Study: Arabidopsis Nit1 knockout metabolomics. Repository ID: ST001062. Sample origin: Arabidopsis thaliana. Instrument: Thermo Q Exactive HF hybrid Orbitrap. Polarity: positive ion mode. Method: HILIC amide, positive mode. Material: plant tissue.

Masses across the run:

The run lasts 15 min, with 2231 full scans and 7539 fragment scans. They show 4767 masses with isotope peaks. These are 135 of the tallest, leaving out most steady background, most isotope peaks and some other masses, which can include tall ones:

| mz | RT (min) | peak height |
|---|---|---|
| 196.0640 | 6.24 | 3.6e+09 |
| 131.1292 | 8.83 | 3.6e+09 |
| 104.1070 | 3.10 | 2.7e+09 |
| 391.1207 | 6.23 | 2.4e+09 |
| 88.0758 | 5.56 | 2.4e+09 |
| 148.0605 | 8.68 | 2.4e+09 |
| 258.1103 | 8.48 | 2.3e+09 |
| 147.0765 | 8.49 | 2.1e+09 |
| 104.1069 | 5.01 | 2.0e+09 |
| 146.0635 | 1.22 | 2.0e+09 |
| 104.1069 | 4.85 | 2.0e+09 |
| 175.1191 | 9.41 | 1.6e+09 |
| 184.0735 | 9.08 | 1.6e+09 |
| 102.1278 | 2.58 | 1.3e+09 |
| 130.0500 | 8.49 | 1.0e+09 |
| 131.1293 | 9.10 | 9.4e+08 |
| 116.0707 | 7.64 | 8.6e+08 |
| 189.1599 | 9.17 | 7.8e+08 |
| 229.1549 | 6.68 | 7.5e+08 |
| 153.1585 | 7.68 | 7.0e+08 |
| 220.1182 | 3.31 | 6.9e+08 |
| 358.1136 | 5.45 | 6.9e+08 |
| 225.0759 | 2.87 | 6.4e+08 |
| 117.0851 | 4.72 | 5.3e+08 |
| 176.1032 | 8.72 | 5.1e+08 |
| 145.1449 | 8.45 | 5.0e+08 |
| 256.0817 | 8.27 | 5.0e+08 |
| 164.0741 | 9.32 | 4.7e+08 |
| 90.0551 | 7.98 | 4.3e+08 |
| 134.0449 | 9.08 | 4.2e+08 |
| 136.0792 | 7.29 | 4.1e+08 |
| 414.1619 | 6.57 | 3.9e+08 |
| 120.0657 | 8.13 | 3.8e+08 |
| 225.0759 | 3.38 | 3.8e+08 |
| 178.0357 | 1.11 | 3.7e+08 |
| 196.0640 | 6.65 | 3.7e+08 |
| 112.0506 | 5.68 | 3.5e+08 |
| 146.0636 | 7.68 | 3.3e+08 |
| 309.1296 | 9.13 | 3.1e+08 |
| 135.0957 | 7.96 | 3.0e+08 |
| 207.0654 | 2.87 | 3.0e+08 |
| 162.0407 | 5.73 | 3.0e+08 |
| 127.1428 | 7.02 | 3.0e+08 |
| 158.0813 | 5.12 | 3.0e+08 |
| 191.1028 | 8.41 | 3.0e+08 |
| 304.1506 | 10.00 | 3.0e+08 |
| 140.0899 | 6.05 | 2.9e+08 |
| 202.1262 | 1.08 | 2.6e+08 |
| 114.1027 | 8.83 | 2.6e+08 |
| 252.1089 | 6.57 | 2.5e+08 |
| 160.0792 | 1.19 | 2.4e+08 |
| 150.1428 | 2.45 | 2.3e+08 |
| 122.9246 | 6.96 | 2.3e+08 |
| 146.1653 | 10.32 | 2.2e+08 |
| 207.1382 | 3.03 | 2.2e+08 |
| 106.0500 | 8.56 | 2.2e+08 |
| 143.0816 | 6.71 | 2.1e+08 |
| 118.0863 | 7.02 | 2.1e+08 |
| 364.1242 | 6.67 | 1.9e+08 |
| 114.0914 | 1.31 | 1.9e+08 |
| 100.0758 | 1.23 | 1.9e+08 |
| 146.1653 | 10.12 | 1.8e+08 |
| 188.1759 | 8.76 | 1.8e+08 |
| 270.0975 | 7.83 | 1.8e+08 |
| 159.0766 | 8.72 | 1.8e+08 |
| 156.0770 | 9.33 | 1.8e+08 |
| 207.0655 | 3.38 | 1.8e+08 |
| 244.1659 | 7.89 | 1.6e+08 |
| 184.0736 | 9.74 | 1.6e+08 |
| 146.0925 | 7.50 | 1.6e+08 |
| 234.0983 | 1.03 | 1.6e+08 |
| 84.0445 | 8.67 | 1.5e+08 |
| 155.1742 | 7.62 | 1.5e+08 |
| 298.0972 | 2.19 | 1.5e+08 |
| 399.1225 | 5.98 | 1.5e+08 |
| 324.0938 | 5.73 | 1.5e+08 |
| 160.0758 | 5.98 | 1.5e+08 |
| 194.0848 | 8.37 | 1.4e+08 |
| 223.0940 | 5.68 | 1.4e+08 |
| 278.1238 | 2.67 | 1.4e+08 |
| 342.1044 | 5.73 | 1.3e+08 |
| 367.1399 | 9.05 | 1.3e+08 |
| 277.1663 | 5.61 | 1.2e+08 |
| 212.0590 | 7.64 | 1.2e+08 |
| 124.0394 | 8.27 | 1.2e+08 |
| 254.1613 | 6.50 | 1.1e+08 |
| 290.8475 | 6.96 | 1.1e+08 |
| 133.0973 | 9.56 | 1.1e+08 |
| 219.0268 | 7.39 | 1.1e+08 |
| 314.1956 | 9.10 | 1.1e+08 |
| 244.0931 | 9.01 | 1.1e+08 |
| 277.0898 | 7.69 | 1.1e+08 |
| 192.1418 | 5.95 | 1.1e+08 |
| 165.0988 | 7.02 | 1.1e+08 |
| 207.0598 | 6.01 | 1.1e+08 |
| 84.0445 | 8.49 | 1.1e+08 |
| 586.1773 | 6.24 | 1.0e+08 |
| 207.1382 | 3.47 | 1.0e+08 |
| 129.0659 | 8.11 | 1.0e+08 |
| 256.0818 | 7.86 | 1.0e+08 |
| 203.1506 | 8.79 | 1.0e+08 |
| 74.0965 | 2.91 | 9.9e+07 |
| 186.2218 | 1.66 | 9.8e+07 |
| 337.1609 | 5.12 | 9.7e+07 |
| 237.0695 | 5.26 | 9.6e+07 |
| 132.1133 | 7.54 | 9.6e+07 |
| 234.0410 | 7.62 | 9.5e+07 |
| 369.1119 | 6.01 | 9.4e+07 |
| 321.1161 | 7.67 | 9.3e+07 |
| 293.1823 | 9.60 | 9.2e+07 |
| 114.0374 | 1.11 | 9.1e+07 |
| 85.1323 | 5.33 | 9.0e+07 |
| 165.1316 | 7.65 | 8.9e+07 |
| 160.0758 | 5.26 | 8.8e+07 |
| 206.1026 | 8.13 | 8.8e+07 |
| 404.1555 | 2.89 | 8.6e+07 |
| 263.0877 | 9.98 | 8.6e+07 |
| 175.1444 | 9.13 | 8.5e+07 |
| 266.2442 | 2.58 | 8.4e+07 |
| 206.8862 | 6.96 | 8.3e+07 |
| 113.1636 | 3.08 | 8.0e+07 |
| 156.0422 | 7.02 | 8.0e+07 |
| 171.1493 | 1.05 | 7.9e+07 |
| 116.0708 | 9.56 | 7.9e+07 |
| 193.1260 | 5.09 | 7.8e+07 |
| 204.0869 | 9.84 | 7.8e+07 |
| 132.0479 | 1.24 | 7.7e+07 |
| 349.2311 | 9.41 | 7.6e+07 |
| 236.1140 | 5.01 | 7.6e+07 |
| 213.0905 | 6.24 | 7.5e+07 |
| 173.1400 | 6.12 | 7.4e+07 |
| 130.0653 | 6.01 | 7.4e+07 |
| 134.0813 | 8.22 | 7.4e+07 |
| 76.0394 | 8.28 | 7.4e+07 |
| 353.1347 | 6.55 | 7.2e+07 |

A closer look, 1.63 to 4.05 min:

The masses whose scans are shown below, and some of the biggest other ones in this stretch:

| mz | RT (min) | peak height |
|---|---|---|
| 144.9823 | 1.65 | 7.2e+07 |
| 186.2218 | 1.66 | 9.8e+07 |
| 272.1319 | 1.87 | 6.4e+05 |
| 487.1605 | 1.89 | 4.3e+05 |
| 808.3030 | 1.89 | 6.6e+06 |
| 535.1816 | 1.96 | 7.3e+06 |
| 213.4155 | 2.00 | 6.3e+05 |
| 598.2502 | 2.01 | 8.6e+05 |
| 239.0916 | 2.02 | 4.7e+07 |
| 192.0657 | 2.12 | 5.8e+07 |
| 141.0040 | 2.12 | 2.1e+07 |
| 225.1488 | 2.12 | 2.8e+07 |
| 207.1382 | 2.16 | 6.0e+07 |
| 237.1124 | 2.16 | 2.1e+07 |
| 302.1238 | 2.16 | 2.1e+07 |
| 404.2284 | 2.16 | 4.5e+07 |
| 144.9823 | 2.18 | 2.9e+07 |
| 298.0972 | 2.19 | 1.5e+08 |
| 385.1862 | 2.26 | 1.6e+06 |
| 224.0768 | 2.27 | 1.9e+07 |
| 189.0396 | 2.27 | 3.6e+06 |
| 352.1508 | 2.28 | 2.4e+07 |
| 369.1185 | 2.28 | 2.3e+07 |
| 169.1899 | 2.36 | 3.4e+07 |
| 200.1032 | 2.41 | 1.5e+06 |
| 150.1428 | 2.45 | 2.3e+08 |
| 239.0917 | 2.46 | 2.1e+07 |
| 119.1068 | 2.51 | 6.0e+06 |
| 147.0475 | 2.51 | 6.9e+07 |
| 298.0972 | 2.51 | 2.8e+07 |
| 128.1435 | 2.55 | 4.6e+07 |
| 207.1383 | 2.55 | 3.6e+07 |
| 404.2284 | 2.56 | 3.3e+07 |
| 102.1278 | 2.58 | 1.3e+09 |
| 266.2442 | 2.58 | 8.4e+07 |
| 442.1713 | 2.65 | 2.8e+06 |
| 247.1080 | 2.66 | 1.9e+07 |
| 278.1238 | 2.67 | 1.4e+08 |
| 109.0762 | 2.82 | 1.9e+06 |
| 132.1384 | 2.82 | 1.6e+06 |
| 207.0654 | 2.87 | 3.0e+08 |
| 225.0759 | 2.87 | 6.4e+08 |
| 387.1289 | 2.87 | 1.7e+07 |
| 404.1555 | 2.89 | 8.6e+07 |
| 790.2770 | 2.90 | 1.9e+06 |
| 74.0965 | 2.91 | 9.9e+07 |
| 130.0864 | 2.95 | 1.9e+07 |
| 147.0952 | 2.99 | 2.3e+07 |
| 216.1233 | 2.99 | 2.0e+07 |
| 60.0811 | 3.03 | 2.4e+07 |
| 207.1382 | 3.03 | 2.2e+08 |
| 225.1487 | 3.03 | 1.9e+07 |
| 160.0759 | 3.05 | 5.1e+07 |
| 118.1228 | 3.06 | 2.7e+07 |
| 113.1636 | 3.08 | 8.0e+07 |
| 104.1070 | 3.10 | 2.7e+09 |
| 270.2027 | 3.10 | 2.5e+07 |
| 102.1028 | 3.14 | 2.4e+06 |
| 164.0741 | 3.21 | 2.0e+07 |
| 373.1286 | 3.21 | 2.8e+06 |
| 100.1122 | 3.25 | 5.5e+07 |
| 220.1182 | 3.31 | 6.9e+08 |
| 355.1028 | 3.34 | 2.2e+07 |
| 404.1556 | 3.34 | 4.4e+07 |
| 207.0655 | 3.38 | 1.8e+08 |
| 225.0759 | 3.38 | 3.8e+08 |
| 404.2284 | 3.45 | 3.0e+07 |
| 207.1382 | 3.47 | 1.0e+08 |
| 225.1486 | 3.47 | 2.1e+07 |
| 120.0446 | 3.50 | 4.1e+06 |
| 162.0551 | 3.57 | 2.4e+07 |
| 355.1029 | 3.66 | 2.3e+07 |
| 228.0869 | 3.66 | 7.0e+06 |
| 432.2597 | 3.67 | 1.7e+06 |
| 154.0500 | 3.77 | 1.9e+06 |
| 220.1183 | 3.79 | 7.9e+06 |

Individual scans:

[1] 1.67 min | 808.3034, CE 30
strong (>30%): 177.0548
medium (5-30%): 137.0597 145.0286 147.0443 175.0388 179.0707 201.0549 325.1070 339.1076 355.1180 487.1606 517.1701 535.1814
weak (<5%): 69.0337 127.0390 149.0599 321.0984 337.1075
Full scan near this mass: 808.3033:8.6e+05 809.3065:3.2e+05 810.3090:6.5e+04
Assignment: Likely formula C38H46O18 ([M+NH4]+, ion C38H50NO18+). (p = 0.96).
Peak assignments:
- 535.1814: C26H31O12+
- 517.1701: C26H29O11+
- 487.1606: C25H27O10+
- 355.1180: C20H19O6+
- 339.1076: C16H19O8+
- 325.1070: C19H17O5+
- 201.0549: C12H9O3+
- 179.0707: C10H11O3+
- 177.0548: C10H9O3+
- 175.0388: C10H7O3+
- 147.0443: C9H7O2+
- 145.0286: C9H5O2+
- 137.0597: C8H9O2+
- 127.0390: C6H7O3+
- 69.0337: C4H5O+

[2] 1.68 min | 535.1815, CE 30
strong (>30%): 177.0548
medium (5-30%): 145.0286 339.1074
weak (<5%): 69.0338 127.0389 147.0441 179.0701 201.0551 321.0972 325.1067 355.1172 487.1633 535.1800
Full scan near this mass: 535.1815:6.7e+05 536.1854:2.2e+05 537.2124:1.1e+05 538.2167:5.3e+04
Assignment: Ion formula C26H31O12+; adduct and structure open. (p = 0.99).
Peak assignments:
- 535.1800: precursor
- 355.1172: C20H19O6+
- 339.1074: C16H19O8+
- 201.0551: C12H9O3+
- 177.0548: C10H9O3+
- 145.0286: C9H5O2+

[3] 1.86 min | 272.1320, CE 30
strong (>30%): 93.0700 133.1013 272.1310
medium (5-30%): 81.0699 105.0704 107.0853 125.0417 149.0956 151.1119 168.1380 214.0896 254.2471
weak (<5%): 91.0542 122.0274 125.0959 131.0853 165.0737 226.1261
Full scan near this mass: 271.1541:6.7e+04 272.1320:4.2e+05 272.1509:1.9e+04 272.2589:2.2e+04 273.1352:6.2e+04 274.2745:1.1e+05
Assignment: Ion formula probably C13H22NO3S+. (p = 0.78).
Peak assignments:
- 272.1310: precursor
- 226.1261: C12H20NOS+
- 214.0896: C10H16NO2S+
- 168.1380: C10H18NO+
- 165.0737: C10H13S+
- 151.1119: C10H15O+
- 149.0956: C10H13O+
- 133.1013: C10H13+
- 125.0959: C8H13O+
- 125.0417: C7H9S+
- 107.0853: C8H11+
- 105.0704: C8H9+
- 93.0700: C7H9+
- 91.0542: C7H7+
- 81.0699: C6H9+

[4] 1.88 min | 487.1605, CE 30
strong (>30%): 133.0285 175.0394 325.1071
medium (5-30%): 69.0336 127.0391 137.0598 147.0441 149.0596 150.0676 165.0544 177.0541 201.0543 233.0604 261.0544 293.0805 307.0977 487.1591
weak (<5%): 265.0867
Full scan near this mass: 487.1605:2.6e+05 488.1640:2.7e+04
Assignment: This mass peaks at the same time as that of scan 1, which has this ion among its fragments, so it may be a piece formed before the scan. From this scan alone: Ion formula probably C25H27O10+. (p = 0.56).
Peak assignments:
- 487.1591: precursor
- 325.1071: C19H17O5+
- 307.0977: C19H15O4+
- 293.0805: C18H13O4+
- 265.0867: C17H13O3+
- 261.0544: C17H9O3+
- 233.0604: C16H9O2+
- 201.0543: C12H9O3+
- 177.0541: C10H9O3+
- 175.0394: C10H7O3+
- 165.0544: C9H9O3+
- 150.0676: C9H10O2+•
- 149.0596: C9H9O2+
- 147.0441: C9H7O2+
- 137.0598: C8H9O2+
- 133.0285: C8H5O2+
- 127.0391: C6H7O3+
- 69.0336: C4H5O+

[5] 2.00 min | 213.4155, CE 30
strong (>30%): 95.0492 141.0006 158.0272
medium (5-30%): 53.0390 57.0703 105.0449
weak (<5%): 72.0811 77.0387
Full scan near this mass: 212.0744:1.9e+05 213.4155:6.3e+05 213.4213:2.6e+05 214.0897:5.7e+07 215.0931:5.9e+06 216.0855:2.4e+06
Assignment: Unknown.

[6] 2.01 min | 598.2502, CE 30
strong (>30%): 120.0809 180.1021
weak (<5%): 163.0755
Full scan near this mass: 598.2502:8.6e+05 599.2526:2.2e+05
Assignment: Ion formula probably C28H40NO13+. (p = 0.83).
Peak assignments:
- 180.1021: C10H14NO2+
- 163.0755: C10H11O2+
- 120.0809: C8H10N+

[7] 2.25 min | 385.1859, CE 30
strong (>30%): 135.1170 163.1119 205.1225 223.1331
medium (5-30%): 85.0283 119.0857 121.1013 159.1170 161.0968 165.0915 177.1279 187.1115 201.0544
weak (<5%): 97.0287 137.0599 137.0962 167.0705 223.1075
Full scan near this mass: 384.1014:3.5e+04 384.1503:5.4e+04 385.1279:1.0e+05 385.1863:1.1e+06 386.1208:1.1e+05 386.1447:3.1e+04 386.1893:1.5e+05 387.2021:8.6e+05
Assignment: Likely formula C19H28O8 ([M+H]+, ion C19H29O8+). (p = 0.95).
Peak assignments:
- 223.1331: C13H19O3+
- 205.1225: C13H17O2+
- 201.0544: C12H9O3+
- 187.1115: C13H15O+
- 177.1279: C12H17O+
- 165.0915: C10H13O2+
- 163.1119: C11H15O+
- 161.0968: C11H13O+
- 159.1170: C12H15+
- 135.1170: C10H15+
- 121.1013: C9H13+
- 119.0857: C9H11+
- 85.0283: C4H5O2+

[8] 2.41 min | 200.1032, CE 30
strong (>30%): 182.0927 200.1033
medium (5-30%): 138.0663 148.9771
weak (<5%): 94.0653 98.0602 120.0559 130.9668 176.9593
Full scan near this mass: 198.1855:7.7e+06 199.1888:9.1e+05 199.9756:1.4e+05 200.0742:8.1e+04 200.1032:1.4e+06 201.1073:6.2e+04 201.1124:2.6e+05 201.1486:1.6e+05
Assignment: Ion formula C8H14N3O3+; adduct and structure open. (p = 0.92).
Peak assignments:
- 200.1033: precursor
- 182.0927: C8H12N3O2+
- 138.0663: C6H8N3O+
- 120.0559: C6H6N3+
- 98.0602: C5H8NO+
- 94.0653: C6H8N+

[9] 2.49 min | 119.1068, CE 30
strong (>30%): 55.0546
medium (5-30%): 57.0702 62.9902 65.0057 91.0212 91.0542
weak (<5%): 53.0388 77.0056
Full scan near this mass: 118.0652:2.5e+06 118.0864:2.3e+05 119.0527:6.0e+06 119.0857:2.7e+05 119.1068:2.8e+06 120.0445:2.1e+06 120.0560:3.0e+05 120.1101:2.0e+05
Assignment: Likely formula C6H14O2 ([M+H]+, ion C6H15O2+). (p = 1.00).
Peak assignments:
- 57.0702: C4H9+
- 55.0546: C4H7+
Structure candidates for C6H14O2 [M+H]+, most likely first:
- 1,6-hexanediol, OCCCCCCO 35%
- 4-Methyl-1,2-dihydroxypentane, CC(C)CC(O)CO 7%
- 1,2-Hexanediol, CCCCC(O)CO 5%
- none of these 53%

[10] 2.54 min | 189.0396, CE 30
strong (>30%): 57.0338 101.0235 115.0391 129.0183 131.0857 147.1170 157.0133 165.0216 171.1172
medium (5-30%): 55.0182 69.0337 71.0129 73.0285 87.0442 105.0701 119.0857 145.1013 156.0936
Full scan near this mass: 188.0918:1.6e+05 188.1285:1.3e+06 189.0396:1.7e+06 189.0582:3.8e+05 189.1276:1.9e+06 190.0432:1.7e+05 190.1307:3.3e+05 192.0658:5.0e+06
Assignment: Ion formula C7H9O6+; adduct and structure open. (p = 0.99) The spectrum may be mixed.
Peak assignments:
- 157.0133: C6H5O5+
- 129.0183: C5H5O4+
- 115.0391: C5H7O3+
- 101.0235: C4H5O3+
- 87.0442: C4H7O2+
- 73.0285: C3H5O2+
- 71.0129: C3H3O2+
- 69.0337: C4H5O+
- 57.0338: C3H5O+
- 55.0182: C3H3O+

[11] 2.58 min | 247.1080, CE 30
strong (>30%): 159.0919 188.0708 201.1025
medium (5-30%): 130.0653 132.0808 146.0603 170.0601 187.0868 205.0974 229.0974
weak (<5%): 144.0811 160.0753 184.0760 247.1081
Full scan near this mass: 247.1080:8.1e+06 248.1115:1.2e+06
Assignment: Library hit: N-Acetyltryptophan; C13H14N2O3; [M+H]+; CC(O)=NC(Cc1c[nH]c2ccccc12)C(=O)O.
Peak assignments:
- 247.1081: precursor
- 229.0974: C13H13N2O2+
- 205.0974: C11H13N2O2+
- 201.1025: C12H13N2O+
- 188.0708: C11H10NO2+ (*C(Cc1c[nH]c2ccccc12)C(=O)O)
- 187.0868: C11H11N2O+
- 184.0760: C12H10NO+
- 170.0601: C11H8NO+
- 160.0753: C10H10NO+
- 159.0919: C10H11N2+ tryptophan immonium
- 146.0603: C9H8NO+
- 144.0811: C10H10N+
- 132.0808: C9H10N+ (*Cc1c[nH]c2ccccc12)
- 130.0653: C9H8N+ indolylmethyl (quinolinium)

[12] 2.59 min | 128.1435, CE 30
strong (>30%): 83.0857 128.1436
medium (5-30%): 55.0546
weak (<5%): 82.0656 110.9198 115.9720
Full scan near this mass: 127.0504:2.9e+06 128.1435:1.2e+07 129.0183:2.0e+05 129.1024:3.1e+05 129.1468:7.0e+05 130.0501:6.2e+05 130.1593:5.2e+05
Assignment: Ion formula C8H18N+; adduct and structure open. (p = 1.00).
Peak assignments:
- 128.1436: precursor
- 83.0857: C6H11+
- 55.0546: C4H7+

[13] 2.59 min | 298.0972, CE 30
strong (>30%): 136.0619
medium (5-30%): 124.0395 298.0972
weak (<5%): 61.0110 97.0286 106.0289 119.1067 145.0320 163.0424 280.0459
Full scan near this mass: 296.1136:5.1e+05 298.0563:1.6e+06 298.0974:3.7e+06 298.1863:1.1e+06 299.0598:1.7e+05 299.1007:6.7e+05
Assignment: 5'-methylthioadenosine, C11H15N5O3S, [M+H]+, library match (level 2). SMILES CSCC1OC(n2cnc3c(N)ncnc32)C(O)C1O.
Peak assignments:
- 298.0972: precursor
- 163.0424: C6H11O3S+ (*C1OC(CSC)C(O)C1O)
- 145.0320: C6H9O2S+
- 136.0619: C5H6N5+ protonated adenine
- 97.0286: C5H5O2+
- 61.0110: C2H5S+

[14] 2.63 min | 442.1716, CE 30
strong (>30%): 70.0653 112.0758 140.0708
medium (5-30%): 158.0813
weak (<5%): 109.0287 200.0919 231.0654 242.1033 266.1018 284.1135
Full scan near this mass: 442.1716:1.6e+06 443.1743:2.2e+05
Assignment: Ion formula C20H28NO10+; adduct and structure open. (p = 0.96).
Peak assignments:
- 284.1135: C13H18NO6+
- 158.0813: C7H12NO3+
- 140.0708: C7H10NO2+
- 112.0758: C6H10NO+
- 109.0287: C6H5O2+
- 70.0653: C4H8N+

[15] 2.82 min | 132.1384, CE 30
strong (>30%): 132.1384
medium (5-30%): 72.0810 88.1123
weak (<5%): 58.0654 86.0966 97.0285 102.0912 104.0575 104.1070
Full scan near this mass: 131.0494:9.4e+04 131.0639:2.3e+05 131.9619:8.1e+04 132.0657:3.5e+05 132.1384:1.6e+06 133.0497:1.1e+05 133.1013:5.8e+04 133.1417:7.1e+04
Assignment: Ion formula C7H18NO+; adduct and structure open. (p = 1.00). Class: Organonitrogen compounds.
Peak assignments:
- 132.1384: precursor
- 104.1070: C5H14NO+
- 102.0912: C5H12NO+
- 88.1123: C5H14N+
- 86.0966: C5H12N+
- 72.0810: C4H10N+
- 58.0654: C3H8N+

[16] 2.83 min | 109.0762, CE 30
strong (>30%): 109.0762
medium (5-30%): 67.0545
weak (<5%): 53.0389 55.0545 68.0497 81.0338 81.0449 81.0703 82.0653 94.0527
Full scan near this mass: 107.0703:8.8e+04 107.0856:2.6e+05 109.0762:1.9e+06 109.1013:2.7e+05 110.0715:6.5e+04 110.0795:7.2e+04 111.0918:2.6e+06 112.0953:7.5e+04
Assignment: Likely formula C6H8N2 ([M+H]+, ion C6H9N2+). (p = 0.99).
Peak assignments:
- 109.0762: precursor
- 94.0527: C5H6N2+•
- 82.0653: C5H8N+
- 81.0449: C4H5N2+
- 68.0497: C4H6N+
- 67.0545: C5H7+
- 55.0545: C4H7+
- 53.0389: C4H5+
Structure candidates for C6H8N2 [M+H]+, most likely first:
- 2-Ethylpyrazine, CCc1cnccn1 38%
- 2,6-dimethylpyrazine, Cc1cncc(C)n1 5%
- 7-methyl-1H-1,4-diazepine, CC1=CC=NC=CN1 4%
- none of these 53%

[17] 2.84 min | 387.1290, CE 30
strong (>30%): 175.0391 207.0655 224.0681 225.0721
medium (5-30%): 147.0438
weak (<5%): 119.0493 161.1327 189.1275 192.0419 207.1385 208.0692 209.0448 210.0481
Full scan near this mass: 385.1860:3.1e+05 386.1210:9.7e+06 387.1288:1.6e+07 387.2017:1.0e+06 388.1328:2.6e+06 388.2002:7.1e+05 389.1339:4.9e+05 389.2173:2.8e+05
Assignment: Tentatively Sinapoylhexoside, COc1cc(C=CC(=O)OC2OC(CO)C(O)C(O)C2O)cc(OC)c1O or a related isomer (C17H22O10, [M+H]+). (p = 0.68).
Peak assignments:
- 224.0681: C11H12O5+•
- 207.0655: C11H11O4+
- 175.0391: C10H7O3+
- 147.0438: C9H7O2+
- 119.0493: C8H7O+
Structure candidates for C17H22O10 [M+H]+, most likely first:
- Sinapoylhexoside, COc1cc(C=CC(=O)OC2OC(CO)C(O)C(O)C2O)cc(OC)c1O 25%
- Sinapic acid O-glucoside, COc1cc(C=CC(=O)O)cc(OC)c1OC1OC(CO)C(O)C(O)C1O 5%
- none of these 70%

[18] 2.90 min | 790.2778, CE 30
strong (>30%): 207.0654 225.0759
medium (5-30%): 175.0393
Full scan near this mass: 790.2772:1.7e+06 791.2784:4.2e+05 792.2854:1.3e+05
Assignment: Comes out with scan 17, and together they fit one molecule, C17H22O10, as [M+H]+ there and [2M+NH4]+ here. So this ion is probably C34H48NO20+.
Peak assignments:
- 225.0759: C11H13O5+
- 207.0654: C11H11O4+
- 175.0393: C10H7O3+

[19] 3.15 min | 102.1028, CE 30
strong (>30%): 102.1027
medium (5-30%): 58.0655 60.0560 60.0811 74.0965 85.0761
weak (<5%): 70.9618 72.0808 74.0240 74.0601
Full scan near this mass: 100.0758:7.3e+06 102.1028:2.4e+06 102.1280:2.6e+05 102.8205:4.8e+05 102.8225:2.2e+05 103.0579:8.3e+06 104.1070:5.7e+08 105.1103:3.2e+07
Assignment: Likely formula C4H11N3 ([M+H]+, ion C4H12N3+). (p = 0.96).
Peak assignments:
- 102.1027: precursor
- 85.0761: C4H9N2+
- 60.0811: C3H10N+
- 58.0655: C3H8N+
Structure candidates for C4H11N3 [M+H]+, most likely first:
- 2-propylguanidine, CCCN=C(N)N 29%
- none of these 71%

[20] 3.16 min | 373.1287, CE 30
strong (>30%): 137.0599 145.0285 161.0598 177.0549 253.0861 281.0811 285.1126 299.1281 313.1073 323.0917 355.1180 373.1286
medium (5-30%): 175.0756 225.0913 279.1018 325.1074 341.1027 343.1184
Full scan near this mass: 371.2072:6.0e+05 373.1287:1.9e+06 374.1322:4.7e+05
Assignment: Ion formula C20H21O7+; adduct and structure open. (p = 0.97).
Peak assignments:
- 373.1286: precursor
- 355.1180: C20H19O6+
- 343.1184: C19H19O6+
- 341.1027: C19H17O6+
- 325.1074: C19H17O5+
- 323.0917: C19H15O5+
- 313.1073: C18H17O5+
- 299.1281: C18H19O4+
- 285.1126: C17H17O4+
- 281.0811: C17H13O4+
- 279.1018: C18H15O3+
- 253.0861: C16H13O3+
- 225.0913: C15H13O2+
- 177.0549: C10H9O3+
- 175.0756: C11H11O2+
- 161.0598: C10H9O2+
- 145.0285: C9H5O2+
- 137.0599: C8H9O2+

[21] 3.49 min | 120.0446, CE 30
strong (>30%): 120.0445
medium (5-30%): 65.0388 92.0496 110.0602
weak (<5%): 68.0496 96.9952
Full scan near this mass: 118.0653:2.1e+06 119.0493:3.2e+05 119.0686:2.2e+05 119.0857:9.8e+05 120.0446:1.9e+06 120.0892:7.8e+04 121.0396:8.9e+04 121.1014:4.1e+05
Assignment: Likely formula C7H5NO ([M+H]+, ion C7H6NO+). (p = 0.88).
Peak assignments:
- 120.0445: precursor
- 92.0496: C6H6N+
- 65.0388: C5H5+
Structure candidates for C7H5NO [M+H]+, most likely first:
- Anthranil, c1ccc2nocc2c1 14%
- 2-Hydroxybenzonitrile, N#Cc1ccccc1O 5%
- 4-Hydroxybenzonitrile, N#Cc1ccc(O)cc1 4%
- 1H-cyclopenta[c]pyrrol-4-one, O=C1C=CC2=C1C=NC2 4%
- Benzisoxazole, c1ccc2oncc2c1 3%
- none of these 70%

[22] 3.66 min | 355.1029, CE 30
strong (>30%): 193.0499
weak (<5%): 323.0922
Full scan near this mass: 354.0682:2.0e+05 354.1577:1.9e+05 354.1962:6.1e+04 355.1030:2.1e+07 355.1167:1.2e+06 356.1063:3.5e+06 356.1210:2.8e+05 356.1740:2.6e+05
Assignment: Ion formula C16H19O9+; adduct and structure open. (p = 1.00).
Peak assignments:
- 193.0499: C10H9O4+

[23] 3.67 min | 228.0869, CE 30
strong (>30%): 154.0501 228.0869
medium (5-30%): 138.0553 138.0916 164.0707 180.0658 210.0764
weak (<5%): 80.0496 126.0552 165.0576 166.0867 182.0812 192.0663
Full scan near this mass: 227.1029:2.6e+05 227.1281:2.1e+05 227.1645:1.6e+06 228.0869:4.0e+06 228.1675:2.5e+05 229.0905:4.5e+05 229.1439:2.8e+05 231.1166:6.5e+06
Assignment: Ion formula C10H14NO5+; adduct and structure open. (p = 0.99).
Peak assignments:
- 228.0869: precursor
- 210.0764: C10H12NO4+
- 180.0658: C9H10NO3+
- 164.0707: C9H10NO2+
- 154.0501: C7H8NO3+
- 138.0916: C8H12NO+
- 138.0553: C7H8NO2+
- 80.0496: C5H6N+

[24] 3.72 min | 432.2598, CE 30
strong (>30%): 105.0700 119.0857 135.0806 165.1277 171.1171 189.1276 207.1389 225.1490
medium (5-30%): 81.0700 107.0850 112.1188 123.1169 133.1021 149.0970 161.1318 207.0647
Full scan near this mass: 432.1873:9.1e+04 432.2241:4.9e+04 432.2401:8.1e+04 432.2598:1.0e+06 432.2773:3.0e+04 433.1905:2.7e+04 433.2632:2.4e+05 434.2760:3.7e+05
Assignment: Ion formula probably C21H38NO8+. The call may need more than this one scan. (p = 0.64).
Peak assignments:
- 225.1490: C13H21O3+
- 207.1389: C13H19O2+
- 207.0647: C11H11O4+
- 189.1276: C13H17O+
- 171.1171: C13H15+
- 165.1277: C11H17O+
- 161.1318: C12H17+
- 149.0970: C10H13O+
- 135.0806: C9H11O+
- 133.1021: C10H13+
- 123.1169: C9H15+
- 119.0857: C9H11+
- 107.0850: C8H11+
- 105.0700: C8H9+
- 81.0700: C6H9+

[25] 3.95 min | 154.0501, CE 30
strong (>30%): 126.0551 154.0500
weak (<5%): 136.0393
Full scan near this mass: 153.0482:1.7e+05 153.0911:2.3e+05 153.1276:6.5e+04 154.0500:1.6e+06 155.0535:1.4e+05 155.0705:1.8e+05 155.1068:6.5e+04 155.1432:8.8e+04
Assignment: Likely formula C7H7NO3 ([M+H]+, ion C7H8NO3+). (p = 0.99). Class: Pyridines and derivatives.
Peak assignments:
- 154.0500: precursor
- 126.0551: C6H8NO2+

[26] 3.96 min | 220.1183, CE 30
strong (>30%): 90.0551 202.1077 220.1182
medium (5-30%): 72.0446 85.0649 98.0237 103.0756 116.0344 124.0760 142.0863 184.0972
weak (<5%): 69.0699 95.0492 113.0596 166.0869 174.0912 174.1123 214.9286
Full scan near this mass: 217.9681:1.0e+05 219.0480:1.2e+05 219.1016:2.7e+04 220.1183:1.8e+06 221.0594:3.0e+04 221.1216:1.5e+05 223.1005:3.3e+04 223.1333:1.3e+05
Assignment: Neutral formula C9H17NO5 ([M+H]+); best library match pantothenic acid, SMILES CC(C)(CO)C(O)C(=O)NCCC(=O)O.
Peak assignments:
- 220.1182: precursor
- 202.1077: C9H16NO4+
- 184.0972: C9H14NO3+
- 174.1123: C8H16NO3+
- 166.0869: C9H12NO2+
- 142.0863: C7H12NO2+
- 124.0760: C7H10NO+
- 116.0344: C4H6NO3+ (*C(=O)NCCC(=O)O)
- 113.0596: C6H9O2+
- 103.0756: C5H11O2+ (*C(O)C(C)(C)CO)
- 98.0237: C4H4NO2+
- 95.0492: C6H7O+
- 90.0551: C3H8NO2+
- 85.0649: C5H9O+
- 72.0446: C3H6NO+
- 69.0699: C5H9+

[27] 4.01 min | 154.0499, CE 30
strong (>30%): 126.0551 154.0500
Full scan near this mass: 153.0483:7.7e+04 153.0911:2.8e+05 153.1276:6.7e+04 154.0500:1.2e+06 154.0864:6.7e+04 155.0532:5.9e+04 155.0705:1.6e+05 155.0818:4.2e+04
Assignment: Likely formula C7H7NO3 ([M+H]+, ion C7H8NO3+). (p = 0.99).
Peak assignments:
- 154.0500: precursor
- 126.0551: C6H8NO2+

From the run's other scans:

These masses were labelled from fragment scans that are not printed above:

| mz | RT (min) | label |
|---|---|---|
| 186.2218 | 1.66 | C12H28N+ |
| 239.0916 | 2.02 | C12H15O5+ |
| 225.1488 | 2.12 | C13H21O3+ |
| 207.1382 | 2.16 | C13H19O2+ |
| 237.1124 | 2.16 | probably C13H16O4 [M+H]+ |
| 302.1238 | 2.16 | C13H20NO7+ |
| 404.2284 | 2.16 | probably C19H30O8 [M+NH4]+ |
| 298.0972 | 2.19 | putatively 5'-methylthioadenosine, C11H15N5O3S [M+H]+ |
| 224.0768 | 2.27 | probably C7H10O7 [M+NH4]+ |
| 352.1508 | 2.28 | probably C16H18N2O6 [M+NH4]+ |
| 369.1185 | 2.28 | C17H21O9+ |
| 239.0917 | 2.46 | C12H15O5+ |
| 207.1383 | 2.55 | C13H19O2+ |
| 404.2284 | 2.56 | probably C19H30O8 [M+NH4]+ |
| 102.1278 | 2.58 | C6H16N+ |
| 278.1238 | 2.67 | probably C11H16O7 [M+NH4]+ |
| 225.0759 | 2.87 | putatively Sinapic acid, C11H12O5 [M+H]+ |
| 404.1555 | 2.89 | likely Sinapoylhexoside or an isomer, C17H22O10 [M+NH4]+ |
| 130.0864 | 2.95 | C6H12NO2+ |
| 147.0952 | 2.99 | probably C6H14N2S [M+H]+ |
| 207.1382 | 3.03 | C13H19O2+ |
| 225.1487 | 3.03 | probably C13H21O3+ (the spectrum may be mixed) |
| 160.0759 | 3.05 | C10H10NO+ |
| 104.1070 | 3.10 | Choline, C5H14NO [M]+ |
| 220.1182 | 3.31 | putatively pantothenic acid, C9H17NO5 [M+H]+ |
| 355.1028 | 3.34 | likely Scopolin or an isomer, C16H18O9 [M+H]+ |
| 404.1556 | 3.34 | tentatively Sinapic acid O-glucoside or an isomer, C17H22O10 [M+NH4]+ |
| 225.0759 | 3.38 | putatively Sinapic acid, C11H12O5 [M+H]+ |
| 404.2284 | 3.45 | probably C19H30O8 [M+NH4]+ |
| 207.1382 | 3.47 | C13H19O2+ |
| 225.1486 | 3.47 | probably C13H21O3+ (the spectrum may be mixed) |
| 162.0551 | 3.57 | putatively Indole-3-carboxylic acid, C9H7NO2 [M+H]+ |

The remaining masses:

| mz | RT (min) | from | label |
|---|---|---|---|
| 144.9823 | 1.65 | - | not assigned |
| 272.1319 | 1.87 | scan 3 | tentatively C13H22NO3S+ |
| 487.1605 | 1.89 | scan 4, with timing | C25H27O10+, probably an in-source fragment of the molecule that gives 808.3030 (C38H46O18) |
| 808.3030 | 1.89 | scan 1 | probably C38H46O18 [M+NH4]+ |
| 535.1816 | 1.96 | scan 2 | C26H31O12+ |
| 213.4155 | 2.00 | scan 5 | not assigned |
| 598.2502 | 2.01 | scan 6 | tentatively C28H40NO13+ |
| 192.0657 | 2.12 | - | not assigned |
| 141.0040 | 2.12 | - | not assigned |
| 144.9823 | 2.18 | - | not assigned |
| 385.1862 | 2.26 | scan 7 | probably C19H28O8 [M+H]+ |
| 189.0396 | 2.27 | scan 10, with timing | probably [M+H-H2O]+ of the molecule that gives 224.0768 (C7H10O7) |
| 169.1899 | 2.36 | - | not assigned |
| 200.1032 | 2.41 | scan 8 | C8H14N3O3+ |
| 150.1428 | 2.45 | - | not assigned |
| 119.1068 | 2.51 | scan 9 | probably C6H14O2 [M+H]+ |
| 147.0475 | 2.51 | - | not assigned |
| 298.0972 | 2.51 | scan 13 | putatively 5'-methylthioadenosine, C11H15N5O3S [M+H]+ |
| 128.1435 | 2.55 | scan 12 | C8H18N+ |
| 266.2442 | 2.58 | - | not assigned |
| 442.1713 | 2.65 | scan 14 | C20H28NO10+ |
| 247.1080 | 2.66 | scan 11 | putatively N-Acetyltryptophan, C13H14N2O3 [M+H]+ |
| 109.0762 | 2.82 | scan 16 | probably C6H8N2 [M+H]+ |
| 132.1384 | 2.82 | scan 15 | C7H18NO+ |
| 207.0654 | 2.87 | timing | probably [M+H-H2O]+ of the molecule that gives 225.0759 (putatively Sinapic acid) |
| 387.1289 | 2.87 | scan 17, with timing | probably [M+H]+ of the molecule that gives 404.1555 (likely Sinapoylhexoside or an isomer) |
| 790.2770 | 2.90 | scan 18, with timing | probably [2M+NH4]+ of the molecule that gives 404.1555 (likely Sinapoylhexoside or an isomer) |
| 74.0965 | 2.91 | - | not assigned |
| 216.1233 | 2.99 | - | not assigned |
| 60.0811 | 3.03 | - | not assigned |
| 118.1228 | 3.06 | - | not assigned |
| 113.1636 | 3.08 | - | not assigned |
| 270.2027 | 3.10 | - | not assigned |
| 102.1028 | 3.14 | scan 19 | probably C4H11N3 [M+H]+ |
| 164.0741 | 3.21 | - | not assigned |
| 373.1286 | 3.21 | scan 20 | C20H21O7+ |
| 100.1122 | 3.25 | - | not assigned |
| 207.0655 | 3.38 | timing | probably [M+H-H2O]+ of the molecule that gives 225.0759 (putatively Sinapic acid) |
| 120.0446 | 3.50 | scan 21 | probably C7H5NO [M+H]+ |
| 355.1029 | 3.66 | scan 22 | C16H19O9+ |
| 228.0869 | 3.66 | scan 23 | C10H14NO5+ |
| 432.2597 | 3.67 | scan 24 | tentatively C21H38NO8+ |
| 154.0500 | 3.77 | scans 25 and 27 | probably C7H7NO3 [M+H]+ |
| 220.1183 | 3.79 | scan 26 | putatively pantothenic acid, C9H17NO5 [M+H]+ |

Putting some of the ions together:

- At 1.89 min, 2 masses probably come from one molecule, C38H46O18: 808.3030 [M+NH4]+ and 487.1605 fragment.
- At 2.27 min, 2 masses probably come from one molecule, C7H10O7: 224.0768 [M+NH4]+ and 189.0396 [M+H-H2O]+.
- At 2.87 min, 2 masses probably come from one molecule, putatively Sinapic acid (C11H12O5): 225.0759 [M+H]+ and 207.0654 [M+H-H2O]+.
- At 2.89 min, 3 masses probably come from one molecule, likely Sinapoylhexoside or an isomer (C17H22O10): 404.1555 [M+NH4]+, 387.1289 [M+H]+ and 790.2770 [2M+NH4]+.
- At 3.38 min, 2 masses probably come from one molecule, putatively Sinapic acid (C11H12O5): 225.0759 [M+H]+ and 207.0655 [M+H-H2O]+.